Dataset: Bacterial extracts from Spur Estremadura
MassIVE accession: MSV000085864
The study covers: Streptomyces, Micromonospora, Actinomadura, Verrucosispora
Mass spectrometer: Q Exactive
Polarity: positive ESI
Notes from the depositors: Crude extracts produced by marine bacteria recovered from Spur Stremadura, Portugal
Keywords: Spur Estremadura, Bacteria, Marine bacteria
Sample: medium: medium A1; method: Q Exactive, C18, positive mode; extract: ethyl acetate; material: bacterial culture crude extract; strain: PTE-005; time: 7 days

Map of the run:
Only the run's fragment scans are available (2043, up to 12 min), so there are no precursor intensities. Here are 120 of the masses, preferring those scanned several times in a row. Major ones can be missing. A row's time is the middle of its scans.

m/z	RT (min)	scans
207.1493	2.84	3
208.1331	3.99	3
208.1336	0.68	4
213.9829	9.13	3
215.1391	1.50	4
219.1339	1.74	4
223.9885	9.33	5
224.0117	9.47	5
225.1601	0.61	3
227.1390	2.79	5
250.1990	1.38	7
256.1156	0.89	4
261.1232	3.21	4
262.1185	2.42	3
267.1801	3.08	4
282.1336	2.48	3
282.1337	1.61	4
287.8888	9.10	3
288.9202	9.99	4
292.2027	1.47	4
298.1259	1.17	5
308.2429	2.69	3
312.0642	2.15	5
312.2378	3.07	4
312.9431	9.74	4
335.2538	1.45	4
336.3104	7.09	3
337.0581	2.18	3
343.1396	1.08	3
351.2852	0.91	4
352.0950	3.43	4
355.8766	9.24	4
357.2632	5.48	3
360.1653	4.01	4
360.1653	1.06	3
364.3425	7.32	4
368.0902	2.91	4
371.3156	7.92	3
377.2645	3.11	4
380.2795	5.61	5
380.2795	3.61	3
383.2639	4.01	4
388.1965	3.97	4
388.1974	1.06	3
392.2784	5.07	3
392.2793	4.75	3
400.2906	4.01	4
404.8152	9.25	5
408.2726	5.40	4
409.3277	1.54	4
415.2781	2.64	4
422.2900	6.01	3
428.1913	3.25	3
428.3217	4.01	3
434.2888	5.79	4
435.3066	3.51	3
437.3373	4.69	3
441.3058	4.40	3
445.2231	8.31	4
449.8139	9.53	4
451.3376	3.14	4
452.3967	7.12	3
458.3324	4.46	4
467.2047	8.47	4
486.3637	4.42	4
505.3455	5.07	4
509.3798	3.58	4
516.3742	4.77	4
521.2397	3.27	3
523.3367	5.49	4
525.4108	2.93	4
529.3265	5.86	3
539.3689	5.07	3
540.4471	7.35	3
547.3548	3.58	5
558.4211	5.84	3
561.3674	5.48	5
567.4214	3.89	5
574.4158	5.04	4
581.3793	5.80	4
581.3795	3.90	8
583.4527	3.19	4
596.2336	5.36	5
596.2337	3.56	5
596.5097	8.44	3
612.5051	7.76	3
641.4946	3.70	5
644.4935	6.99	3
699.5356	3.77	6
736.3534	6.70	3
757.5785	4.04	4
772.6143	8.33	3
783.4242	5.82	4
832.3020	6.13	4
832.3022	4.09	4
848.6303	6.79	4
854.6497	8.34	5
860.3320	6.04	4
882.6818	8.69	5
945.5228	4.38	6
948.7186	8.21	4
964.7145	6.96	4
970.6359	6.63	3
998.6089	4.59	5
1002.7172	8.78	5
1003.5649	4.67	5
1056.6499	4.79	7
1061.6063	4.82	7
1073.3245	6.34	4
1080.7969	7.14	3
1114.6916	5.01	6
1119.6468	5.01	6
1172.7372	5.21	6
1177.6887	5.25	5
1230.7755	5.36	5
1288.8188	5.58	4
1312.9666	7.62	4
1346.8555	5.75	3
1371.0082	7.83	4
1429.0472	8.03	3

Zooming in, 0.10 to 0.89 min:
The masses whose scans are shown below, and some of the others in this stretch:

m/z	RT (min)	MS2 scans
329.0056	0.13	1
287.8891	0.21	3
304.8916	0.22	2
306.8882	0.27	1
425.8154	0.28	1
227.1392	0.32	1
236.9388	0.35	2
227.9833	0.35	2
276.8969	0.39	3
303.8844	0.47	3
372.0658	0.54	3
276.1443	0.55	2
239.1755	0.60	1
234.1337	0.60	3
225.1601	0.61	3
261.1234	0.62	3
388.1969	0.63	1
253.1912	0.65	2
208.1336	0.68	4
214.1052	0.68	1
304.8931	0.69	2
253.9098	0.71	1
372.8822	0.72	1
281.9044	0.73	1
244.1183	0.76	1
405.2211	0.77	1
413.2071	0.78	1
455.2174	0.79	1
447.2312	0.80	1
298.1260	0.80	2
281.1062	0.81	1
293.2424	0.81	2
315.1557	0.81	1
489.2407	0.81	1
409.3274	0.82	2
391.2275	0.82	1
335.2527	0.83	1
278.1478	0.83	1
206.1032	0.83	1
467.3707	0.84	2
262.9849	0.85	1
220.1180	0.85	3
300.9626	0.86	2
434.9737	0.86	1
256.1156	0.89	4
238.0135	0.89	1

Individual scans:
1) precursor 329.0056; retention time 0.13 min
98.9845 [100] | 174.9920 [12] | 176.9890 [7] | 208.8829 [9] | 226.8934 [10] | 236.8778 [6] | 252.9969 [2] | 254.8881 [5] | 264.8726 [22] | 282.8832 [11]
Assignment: Reads as inorganic or metal-containing ion. Confidence 0.80.

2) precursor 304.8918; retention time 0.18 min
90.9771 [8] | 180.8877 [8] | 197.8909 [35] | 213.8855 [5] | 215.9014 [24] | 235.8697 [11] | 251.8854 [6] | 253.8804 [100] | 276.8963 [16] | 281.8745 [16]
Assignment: Reads as inorganic or metal-containing ion. Confidence 0.80.

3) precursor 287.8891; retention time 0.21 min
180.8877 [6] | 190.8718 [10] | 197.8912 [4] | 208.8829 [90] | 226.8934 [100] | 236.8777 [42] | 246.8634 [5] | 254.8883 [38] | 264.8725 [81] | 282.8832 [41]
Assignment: Reads as inorganic or metal-containing ion. Confidence 0.80.

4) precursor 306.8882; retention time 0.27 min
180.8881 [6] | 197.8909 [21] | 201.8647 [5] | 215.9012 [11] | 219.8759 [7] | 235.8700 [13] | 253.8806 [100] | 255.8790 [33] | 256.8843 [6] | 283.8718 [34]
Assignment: Reads as inorganic or metal-containing ion. Confidence 0.80.

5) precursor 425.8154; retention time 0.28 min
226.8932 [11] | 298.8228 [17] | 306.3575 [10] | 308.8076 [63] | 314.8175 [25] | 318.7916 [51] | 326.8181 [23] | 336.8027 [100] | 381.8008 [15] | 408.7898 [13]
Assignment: Reads as inorganic or metal-containing ion. Confidence 0.80.

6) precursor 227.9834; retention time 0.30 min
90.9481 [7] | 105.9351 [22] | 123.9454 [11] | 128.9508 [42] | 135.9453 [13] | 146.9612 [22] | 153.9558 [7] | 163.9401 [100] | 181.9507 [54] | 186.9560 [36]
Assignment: Reads as inorganic or metal-containing ion. Confidence 0.80.

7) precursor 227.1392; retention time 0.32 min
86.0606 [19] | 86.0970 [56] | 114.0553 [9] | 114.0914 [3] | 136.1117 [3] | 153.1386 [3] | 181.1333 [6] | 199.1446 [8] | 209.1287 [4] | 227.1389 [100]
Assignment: Likely formula C11H18N2O3 ([M+H]+, ion C11H19N2O3+). Confidence 0.95. Likely class: Carboxylic acids and derivatives.
Assigned peaks:
  86.0606 C4H8NO+
  86.0970 C5H12N+
  114.0553 C5H8NO2+
  114.0914 C6H12NO+
  136.1117 C9H14N+ (C2H5NO3 lost)
  153.1386 C9H17N2+ (C2H2O3 lost)
  181.1333 C10H17N2O+ (CH2O2 lost)
  199.1446 C10H19N2O2+ (CO lost)
  209.1287 C11H17N2O2+ (H2O lost)
  227.1389 C11H19N2O3+ precursor
Ranked candidates for C11H18N2O3 [M+H]+:
  CC(C)CC1NC(=O)C2C(O)CCN2C1=O 0.27
  cyclo(L-Leu-L-4-Hyp), CC(C)CC1NC(=O)C2CC(O)CN2C1=O 0.12
  cyclo(2-Hydroxy-Pro-Leu), CC(C)CC1NC(=O)C2(O)CCCN2C1=O 0.09
  CCC(C)C1NC(=O)C2C(O)CCN2C1=O 0.06
  CC(C)CC1N=C(O)C2CCC(O)N2C1=O 0.06
  something else 0.40

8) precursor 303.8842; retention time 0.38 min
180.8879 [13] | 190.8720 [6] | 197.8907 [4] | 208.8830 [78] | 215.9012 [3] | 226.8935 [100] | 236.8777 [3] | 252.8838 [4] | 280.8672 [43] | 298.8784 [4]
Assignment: Reads as inorganic or metal-containing ion. Confidence 0.80.

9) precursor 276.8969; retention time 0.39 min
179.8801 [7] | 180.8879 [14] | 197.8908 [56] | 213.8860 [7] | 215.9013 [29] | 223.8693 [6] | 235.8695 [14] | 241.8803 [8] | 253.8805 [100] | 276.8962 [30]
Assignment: Reads as inorganic or metal-containing ion. Confidence 0.80.

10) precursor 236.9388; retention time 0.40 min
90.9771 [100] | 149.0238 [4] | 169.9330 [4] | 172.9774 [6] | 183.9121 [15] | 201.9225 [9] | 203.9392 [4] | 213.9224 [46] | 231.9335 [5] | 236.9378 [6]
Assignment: Reads as inorganic or metal-containing ion. Confidence 0.80.

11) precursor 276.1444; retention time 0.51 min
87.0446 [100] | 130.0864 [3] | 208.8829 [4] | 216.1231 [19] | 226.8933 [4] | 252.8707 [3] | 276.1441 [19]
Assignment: [M+H]+ of C12H21NO6, probably 2-[bis(2-acetyloxyethyl)amino]ethyl acetate, CC(=O)OCCN(CCOC(C)=O)CCOC(C)=O. Confidence 0.75.
Assigned peaks:
  87.0446 C4H7O2+ (piece *CCOC(C)=O)
  216.1231 C10H18NO4+ (piece *CCN(CCOC(C)=O)CCOC(C)=O)
  276.1441 C12H22NO6+ precursor
Ranked candidates for C12H21NO6 [M+H]+:
  2-[bis(2-acetyloxyethyl)amino]ethyl acetate, CC(=O)OCCN(CCOC(C)=O)CCOC(C)=O 0.75
  something else 0.25

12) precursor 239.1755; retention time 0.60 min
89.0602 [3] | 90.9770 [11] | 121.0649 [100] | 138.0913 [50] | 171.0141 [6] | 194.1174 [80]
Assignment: Likely formula C13H19NO2 ([M+NH4]+, ion C13H23N2O2+). Confidence 0.87.
Assigned peaks:
  121.0649 C8H9O+
  138.0913 C8H12NO+
  194.1174 C11H16NO2+ (C2H7N lost)
Ranked candidates for C13H19NO2 [M+NH4]+:
  CCC(C)C(=O)NCCc1ccc(O)cc1 0.13
  C5:0 Tyramine, CCCCC(=O)NCCc1ccc(O)cc1 0.08
  N-[2-(4-hydroxyphenyl)ethyl]-3-methylbutanamide, CC(C)CC(=O)NCCc1ccc(O)cc1 0.06
  something else 0.73

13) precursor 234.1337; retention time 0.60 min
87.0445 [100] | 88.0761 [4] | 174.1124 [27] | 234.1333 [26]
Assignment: [M+H]+ of C10H19NO5; best candidate, uncertain: 2-[2-acetyloxyethyl(2-hydroxyethyl)amino]ethyl acetate, CC(=O)OCCN(CCO)CCOC(C)=O. Confidence 0.64. Likely class: Carboxylic acids and derivatives.
Assigned peaks:
  87.0445 C4H7O2+
  174.1124 C8H16NO3+ (C2H4O2 lost)
  234.1333 C10H20NO5+ precursor
Ranked candidates for C10H19NO5 [M+H]+:
  2-[2-acetyloxyethyl(2-hydroxyethyl)amino]ethyl acetate, CC(=O)OCCN(CCO)CCOC(C)=O 0.64
  something else 0.36

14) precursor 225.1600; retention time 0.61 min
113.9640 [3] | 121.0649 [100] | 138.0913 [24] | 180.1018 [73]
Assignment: Composition C12H21N2O2+; not identified further. Confidence 1.00. Likely class: Phenols.
Assigned peaks:
  121.0649 C8H9O+
  138.0913 C8H12NO+ (C4H9NO lost)
  180.1018 C10H14NO2+ (C2H7N lost)

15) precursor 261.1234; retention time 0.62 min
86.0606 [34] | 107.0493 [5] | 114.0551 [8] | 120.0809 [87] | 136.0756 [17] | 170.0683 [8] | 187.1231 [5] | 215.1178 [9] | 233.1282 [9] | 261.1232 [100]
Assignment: Level 3: C14H16N2O3 | [M+H]+ | cyclo(-L-Phe-D-6-Hyp) or isomer | O=C1C(Cc2ccccc2)NC(=O)C2(O)CCCN12 Alternative with the same formula: cyclo(Phe-4-Hyp) (O=C1NC(Cc2ccccc2)C(=O)N2CC(O)CC12).
Assigned peaks:
  86.0606 C4H8NO+
  114.0551 C5H8NO2+
  120.0809 C8H10N+
  187.1231 C12H15N2+ (C2H2O3 lost)
  215.1178 C13H15N2O+ (CH2O2 lost)
  261.1232 C14H17N2O3+ precursor

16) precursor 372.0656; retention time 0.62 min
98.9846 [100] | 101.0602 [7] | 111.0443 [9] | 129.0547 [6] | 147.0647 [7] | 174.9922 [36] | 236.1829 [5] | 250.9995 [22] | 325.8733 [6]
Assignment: By mass alone: 129.0547 C6H9O3+, 111.0443 C6H7O2+, 101.0602 C5H9O2+. No confident formula. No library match.

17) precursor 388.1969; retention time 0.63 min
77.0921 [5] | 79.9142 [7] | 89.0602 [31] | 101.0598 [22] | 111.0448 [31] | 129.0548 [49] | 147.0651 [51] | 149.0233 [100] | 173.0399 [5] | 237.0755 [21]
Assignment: Likely formula C18H26O8 ([M+NH4]+, ion C18H30NO8+). This scan alone may not settle the call. Confidence 0.72.
Assigned peaks:
  89.0602 C4H9O2+
  101.0598 C5H9O2+
  111.0448 C6H7O2+
  129.0548 C6H9O3+
  147.0651 C6H11O4+
  149.0233 C8H5O3+

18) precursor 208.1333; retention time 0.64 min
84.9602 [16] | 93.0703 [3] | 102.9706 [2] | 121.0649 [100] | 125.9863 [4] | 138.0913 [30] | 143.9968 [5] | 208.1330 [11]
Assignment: Composition C12H18NO2+; not identified further. Confidence 1.00.
Assigned peaks:
  121.0649 C8H9O+ (C4H9NO lost)
  138.0913 C8H12NO+ (C4H6O lost)
  208.1330 C12H18NO2+ precursor

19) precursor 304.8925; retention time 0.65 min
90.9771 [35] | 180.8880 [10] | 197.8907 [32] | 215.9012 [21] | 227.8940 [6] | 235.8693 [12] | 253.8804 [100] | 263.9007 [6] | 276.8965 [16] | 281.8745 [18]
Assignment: Reads as inorganic or metal-containing ion. Confidence 0.80.

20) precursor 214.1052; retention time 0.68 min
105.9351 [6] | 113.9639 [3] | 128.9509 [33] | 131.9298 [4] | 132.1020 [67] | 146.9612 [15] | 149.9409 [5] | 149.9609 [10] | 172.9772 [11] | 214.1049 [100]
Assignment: Best ion formula, uncertain: C8H17NNaO4+.

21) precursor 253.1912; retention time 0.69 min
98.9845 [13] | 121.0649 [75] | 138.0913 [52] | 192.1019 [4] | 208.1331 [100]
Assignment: Composition C14H25N2O2+; not identified further. Confidence 1.00.
Assigned peaks:
  121.0649 C8H9O+
  138.0913 C8H12NO+
  208.1331 C12H18NO2+ (C2H7N lost)

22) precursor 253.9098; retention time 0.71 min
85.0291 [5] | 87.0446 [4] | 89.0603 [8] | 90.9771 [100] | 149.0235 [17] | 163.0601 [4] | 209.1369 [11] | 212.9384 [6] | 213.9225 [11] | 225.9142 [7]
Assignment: Reads as inorganic or metal-containing ion. Confidence 0.80.

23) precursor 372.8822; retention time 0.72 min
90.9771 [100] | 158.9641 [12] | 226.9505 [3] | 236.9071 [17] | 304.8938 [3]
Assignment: Reads as inorganic or metal-containing ion. Confidence 0.80.

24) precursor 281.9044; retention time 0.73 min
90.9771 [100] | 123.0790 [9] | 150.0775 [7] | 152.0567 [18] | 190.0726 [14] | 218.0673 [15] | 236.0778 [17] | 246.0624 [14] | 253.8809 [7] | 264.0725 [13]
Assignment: Reads as inorganic or metal-containing ion. This scan alone may not settle the call. Confidence 0.78.

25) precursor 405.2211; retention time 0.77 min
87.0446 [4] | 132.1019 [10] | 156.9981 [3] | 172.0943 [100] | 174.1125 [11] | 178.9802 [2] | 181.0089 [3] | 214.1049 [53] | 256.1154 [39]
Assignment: By mass alone: 174.1125 C8H16NO3+, 132.1019 C6H14NO2+. No confident formula. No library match.

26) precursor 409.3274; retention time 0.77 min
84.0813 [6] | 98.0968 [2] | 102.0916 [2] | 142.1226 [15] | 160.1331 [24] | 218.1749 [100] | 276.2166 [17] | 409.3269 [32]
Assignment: Likely formula C20H44N2O6 ([M+H]+, ion C20H45N2O6+). Confidence 0.83.
Assigned peaks:
  84.0813 C5H10N+
  142.1226 C8H16NO+
  160.1331 C8H18NO2+
  218.1749 C11H24NO3+
  276.2166 C14H30NO4+
  409.3269 C20H45N2O6+ precursor
Ranked candidates for C20H44N2O6 [M+H]+:
  CC(O)COC(C)CN(CCN(CC(C)O)CC(C)OCC(C)O)CC(C)O (in silico) 0.10
  something else 0.90

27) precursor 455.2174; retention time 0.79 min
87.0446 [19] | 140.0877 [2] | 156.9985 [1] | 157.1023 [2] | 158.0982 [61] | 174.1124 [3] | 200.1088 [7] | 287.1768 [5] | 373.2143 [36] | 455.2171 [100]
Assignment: By mass alone: 174.1124 C8H16NO3+, 87.0446 C4H7O2+. No confident formula. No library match.

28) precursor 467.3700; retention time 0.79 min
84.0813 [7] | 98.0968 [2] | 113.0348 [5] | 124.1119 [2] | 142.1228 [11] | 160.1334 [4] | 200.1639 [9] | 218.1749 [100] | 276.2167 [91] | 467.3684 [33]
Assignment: Best ion formula, uncertain: C23H51N2O7+. Confidence 0.66.
Assigned peaks:
  84.0813 C5H10N+
  113.0348 C4H5N2O2+
  142.1228 C8H16NO+
  160.1334 C8H18NO2+
  200.1639 C11H22NO2+
  218.1749 C11H24NO3+
  276.2167 C14H30NO4+
  467.3684 C23H51N2O7+ precursor

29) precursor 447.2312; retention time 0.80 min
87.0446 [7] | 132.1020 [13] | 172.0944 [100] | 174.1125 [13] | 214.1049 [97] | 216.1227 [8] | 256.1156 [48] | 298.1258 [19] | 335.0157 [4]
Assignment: By mass alone: 174.1125 C8H16NO3+, 132.1020 C6H14NO2+, 87.0446 C4H7O2+. Ranked ion formulas (unconfirmed): C18H36N2NaO9+, score 0.14. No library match.

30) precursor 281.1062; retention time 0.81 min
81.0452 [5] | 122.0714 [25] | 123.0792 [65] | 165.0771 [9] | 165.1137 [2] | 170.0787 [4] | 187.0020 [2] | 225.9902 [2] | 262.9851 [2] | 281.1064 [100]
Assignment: Best ion formula, uncertain: C12H17N4O2S+. Confidence 0.58.
Assigned peaks:
  81.0452 C4H5N2+
  122.0714 C6H8N3+
  123.0792 C6H9N3+•
  165.0771 C7H9N4O+
  281.1064 C12H17N4O2S+ precursor
Ranked candidates for C12H16N4O2S [M+H]+:
  Cc1ncc(Cn2c(C)c(CCO)sc2=O)c(N)n1 0.44
  something else 0.56

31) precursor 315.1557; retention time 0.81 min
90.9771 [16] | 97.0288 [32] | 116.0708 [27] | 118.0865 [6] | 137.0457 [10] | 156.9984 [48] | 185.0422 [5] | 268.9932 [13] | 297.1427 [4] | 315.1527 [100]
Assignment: By mass alone: 137.0457 C5H5N4O+, 118.0865 C5H12NO2+, 116.0708 C5H10NO2+, 97.0288 C5H5O2+. No confident formula. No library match.

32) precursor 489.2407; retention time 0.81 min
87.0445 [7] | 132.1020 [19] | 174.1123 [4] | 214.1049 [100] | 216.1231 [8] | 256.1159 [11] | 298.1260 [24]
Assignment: [2M+Na]+ of C10H19NO5; best candidate, uncertain: 2-[2-acetyloxyethyl(2-hydroxyethyl)amino]ethyl acetate, CC(=O)OCCN(CCO)CCOC(C)=O. This ion alone may not settle the call. Confidence 0.55.
Assigned peaks:
  87.0445 C4H7O2+
  132.1020 C6H14NO2+
  214.1049 C8H17NNaO4+
  216.1231 C10H18NO4+
  256.1159 C10H19NNaO5+
  298.1260 C12H21NNaO6+

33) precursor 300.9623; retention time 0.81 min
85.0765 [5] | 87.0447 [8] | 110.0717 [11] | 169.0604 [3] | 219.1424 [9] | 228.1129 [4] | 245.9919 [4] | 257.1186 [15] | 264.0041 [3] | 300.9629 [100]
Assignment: By mass alone: 87.0447 C4H7O2+, 85.0765 C4H9N2+. No confident formula. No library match.

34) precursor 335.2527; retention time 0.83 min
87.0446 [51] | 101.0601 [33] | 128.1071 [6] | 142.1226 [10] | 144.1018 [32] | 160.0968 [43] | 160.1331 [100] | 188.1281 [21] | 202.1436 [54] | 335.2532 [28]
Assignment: Likely formula C16H34N2O5 ([M+H]+, ion C16H35N2O5+). Confidence 0.85.
Assigned peaks:
  87.0446 C4H7O2+
  101.0601 C5H9O2+
  128.1071 C7H14NO+
  142.1226 C8H16NO+
  144.1018 C7H14NO2+
  160.0968 C7H14NO3+
  160.1331 C8H18NO2+
  188.1281 C9H18NO3+
  202.1436 C10H20NO3+
  335.2532 C16H35N2O5+ precursor
Ranked candidates for C16H34N2O5 [M+H]+:
  CC(=O)OC(C)CN(CCN(CC(C)O)CC(C)O)CC(C)O (in silico) 0.15
  something else 0.85

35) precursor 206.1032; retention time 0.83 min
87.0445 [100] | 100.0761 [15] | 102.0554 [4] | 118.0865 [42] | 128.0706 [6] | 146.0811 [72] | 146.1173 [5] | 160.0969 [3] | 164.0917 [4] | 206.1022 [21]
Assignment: Likely formula C8H15NO5 ([M+H]+, ion C8H16NO5+). Confidence 0.95.
Assigned peaks:
  87.0445 C4H7O2+
  100.0761 C5H10NO+
  118.0865 C5H12NO2+ (C3H4O3 lost)
  128.0706 C6H10NO2+ (C2H6O3 lost)
  146.0811 C6H12NO3+ (C2H4O2 lost)
  164.0917 C6H14NO4+ (C2H2O lost)
  206.1022 C8H16NO5+ precursor

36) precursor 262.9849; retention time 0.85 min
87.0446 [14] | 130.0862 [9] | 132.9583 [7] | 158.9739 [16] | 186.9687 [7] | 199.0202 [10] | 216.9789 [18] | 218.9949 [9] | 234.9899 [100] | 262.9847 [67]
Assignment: Mass differences fit CO to 234.9899, CH2O2 to 216.9789. No confident formula. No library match.

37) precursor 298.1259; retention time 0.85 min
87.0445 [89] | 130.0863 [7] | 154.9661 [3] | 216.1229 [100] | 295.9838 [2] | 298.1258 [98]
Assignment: [M+Na]+ of C12H21NO6; best candidate, uncertain: 2-[bis(2-acetyloxyethyl)amino]ethyl acetate, CC(=O)OCCN(CCOC(C)=O)CCOC(C)=O. Confidence 0.68. Likely class: Carboxylic acids and derivatives.
Assigned peaks:
  87.0445 C4H7O2+
  130.0863 C6H12NO2+
  216.1229 C10H18NO4+ (C2H3NaO2 lost)
  298.1258 C12H21NNaO6+ precursor
Ranked candidates for C12H21NO6 [M+Na]+:
  2-[bis(2-acetyloxyethyl)amino]ethyl acetate, CC(=O)OCCN(CCOC(C)=O)CCOC(C)=O 0.68
  something else 0.32

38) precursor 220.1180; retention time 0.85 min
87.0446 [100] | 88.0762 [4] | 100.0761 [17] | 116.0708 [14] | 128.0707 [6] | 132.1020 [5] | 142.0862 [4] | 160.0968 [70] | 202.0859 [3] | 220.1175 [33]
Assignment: Likely formula C9H17NO5 ([M+H]+, ion C9H18NO5+). Confidence 0.96.
Assigned peaks:
  87.0446 C4H7O2+
  100.0761 C5H10NO+
  116.0708 C5H10NO2+
  128.0707 C6H10NO2+ (C3H8O3 lost)
  132.1020 C6H14NO2+ (C3H4O3 lost)
  142.0862 C7H12NO2+ (C2H6O3 lost)
  160.0968 C7H14NO3+ (C2H4O2 lost)
  220.1175 C9H18NO5+ precursor

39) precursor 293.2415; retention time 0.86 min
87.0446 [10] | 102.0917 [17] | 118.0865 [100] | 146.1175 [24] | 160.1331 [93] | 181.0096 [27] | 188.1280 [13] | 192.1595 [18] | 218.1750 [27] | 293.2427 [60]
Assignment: By mass alone: 160.1331 C8H18NO2+, 146.1175 C7H16NO2+, 87.0446 C4H7O2+. No confident formula. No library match.

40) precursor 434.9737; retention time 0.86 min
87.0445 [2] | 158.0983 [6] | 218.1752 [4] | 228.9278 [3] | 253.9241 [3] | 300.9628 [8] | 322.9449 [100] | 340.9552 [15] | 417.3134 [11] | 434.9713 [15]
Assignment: Reads as inorganic or metal-containing ion. Confidence 0.80.

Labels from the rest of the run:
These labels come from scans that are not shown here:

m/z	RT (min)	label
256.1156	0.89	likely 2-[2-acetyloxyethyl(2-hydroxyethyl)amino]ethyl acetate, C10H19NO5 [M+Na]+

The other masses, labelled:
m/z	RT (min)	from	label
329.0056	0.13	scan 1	probably an inorganic or metal-containing ion
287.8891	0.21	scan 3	probably an inorganic or metal-containing ion
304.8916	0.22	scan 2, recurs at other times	probably an inorganic or metal-containing ion (perhaps background, or a peak's tail)
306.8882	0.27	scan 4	probably an inorganic or metal-containing ion
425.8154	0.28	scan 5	probably an inorganic or metal-containing ion
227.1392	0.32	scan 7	probably C11H18N2O3 [M+H]+
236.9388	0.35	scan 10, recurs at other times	probably an inorganic or metal-containing ion (perhaps background, or a peak's tail)
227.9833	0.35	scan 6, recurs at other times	probably an inorganic or metal-containing ion (perhaps background, or a peak's tail)
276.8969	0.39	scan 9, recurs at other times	probably an inorganic or metal-containing ion (perhaps background, or a peak's tail)
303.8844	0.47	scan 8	probably an inorganic or metal-containing ion
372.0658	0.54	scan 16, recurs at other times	no label (perhaps background, or a peak's tail)
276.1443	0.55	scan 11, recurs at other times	likely 2-[bis(2-acetyloxyethyl)amino]ethyl acetate, C12H21NO6 [M+H]+, usually a lab contaminant (perhaps background, or a peak's tail)
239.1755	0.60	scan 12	probably C13H19NO2 [M+NH4]+
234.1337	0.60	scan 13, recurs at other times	tentatively 2-[2-acetyloxyethyl(2-hydroxyethyl)amino]ethyl acetate, C10H19NO5 [M+H]+ (perhaps background, or a peak's tail)
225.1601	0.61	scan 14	C12H21N2O2+
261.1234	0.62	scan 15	tentatively cyclo(-L-Phe-D-6-Hyp) or an isomer, C14H16N2O3 [M+H]+
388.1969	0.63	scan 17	probably C18H26O8 [M+NH4]+
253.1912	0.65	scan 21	C14H25N2O2+
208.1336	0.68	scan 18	C12H18NO2+
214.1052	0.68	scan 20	tentatively C8H17NNaO4+
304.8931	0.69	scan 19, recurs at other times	probably an inorganic or metal-containing ion (perhaps background, or a peak's tail)
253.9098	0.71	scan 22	probably an inorganic or metal-containing ion
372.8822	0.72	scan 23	probably an inorganic or metal-containing ion
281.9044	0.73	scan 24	probably an inorganic or metal-containing ion
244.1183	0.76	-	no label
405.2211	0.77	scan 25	no label
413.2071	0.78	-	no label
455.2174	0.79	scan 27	no label
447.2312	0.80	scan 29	no label
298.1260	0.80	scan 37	tentatively 2-[bis(2-acetyloxyethyl)amino]ethyl acetate, C12H21NO6 [M+Na]+, usually a lab contaminant
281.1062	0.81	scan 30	tentatively C12H17N4O2S+
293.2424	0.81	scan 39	no label
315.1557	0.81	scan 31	no label
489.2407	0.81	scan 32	tentatively 2-[2-acetyloxyethyl(2-hydroxyethyl)amino]ethyl acetate, C10H19NO5 [2M+Na]+
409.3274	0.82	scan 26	probably C20H44N2O6 [M+H]+
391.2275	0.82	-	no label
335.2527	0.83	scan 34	probably C16H34N2O5 [M+H]+
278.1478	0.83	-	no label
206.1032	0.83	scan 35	probably C8H15NO5 [M+H]+
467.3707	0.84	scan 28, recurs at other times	tentatively C23H51N2O7+ (perhaps background, or a peak's tail)
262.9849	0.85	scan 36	no label
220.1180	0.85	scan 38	probably C9H17NO5 [M+H]+
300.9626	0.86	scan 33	no label
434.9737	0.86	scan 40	probably an inorganic or metal-containing ion
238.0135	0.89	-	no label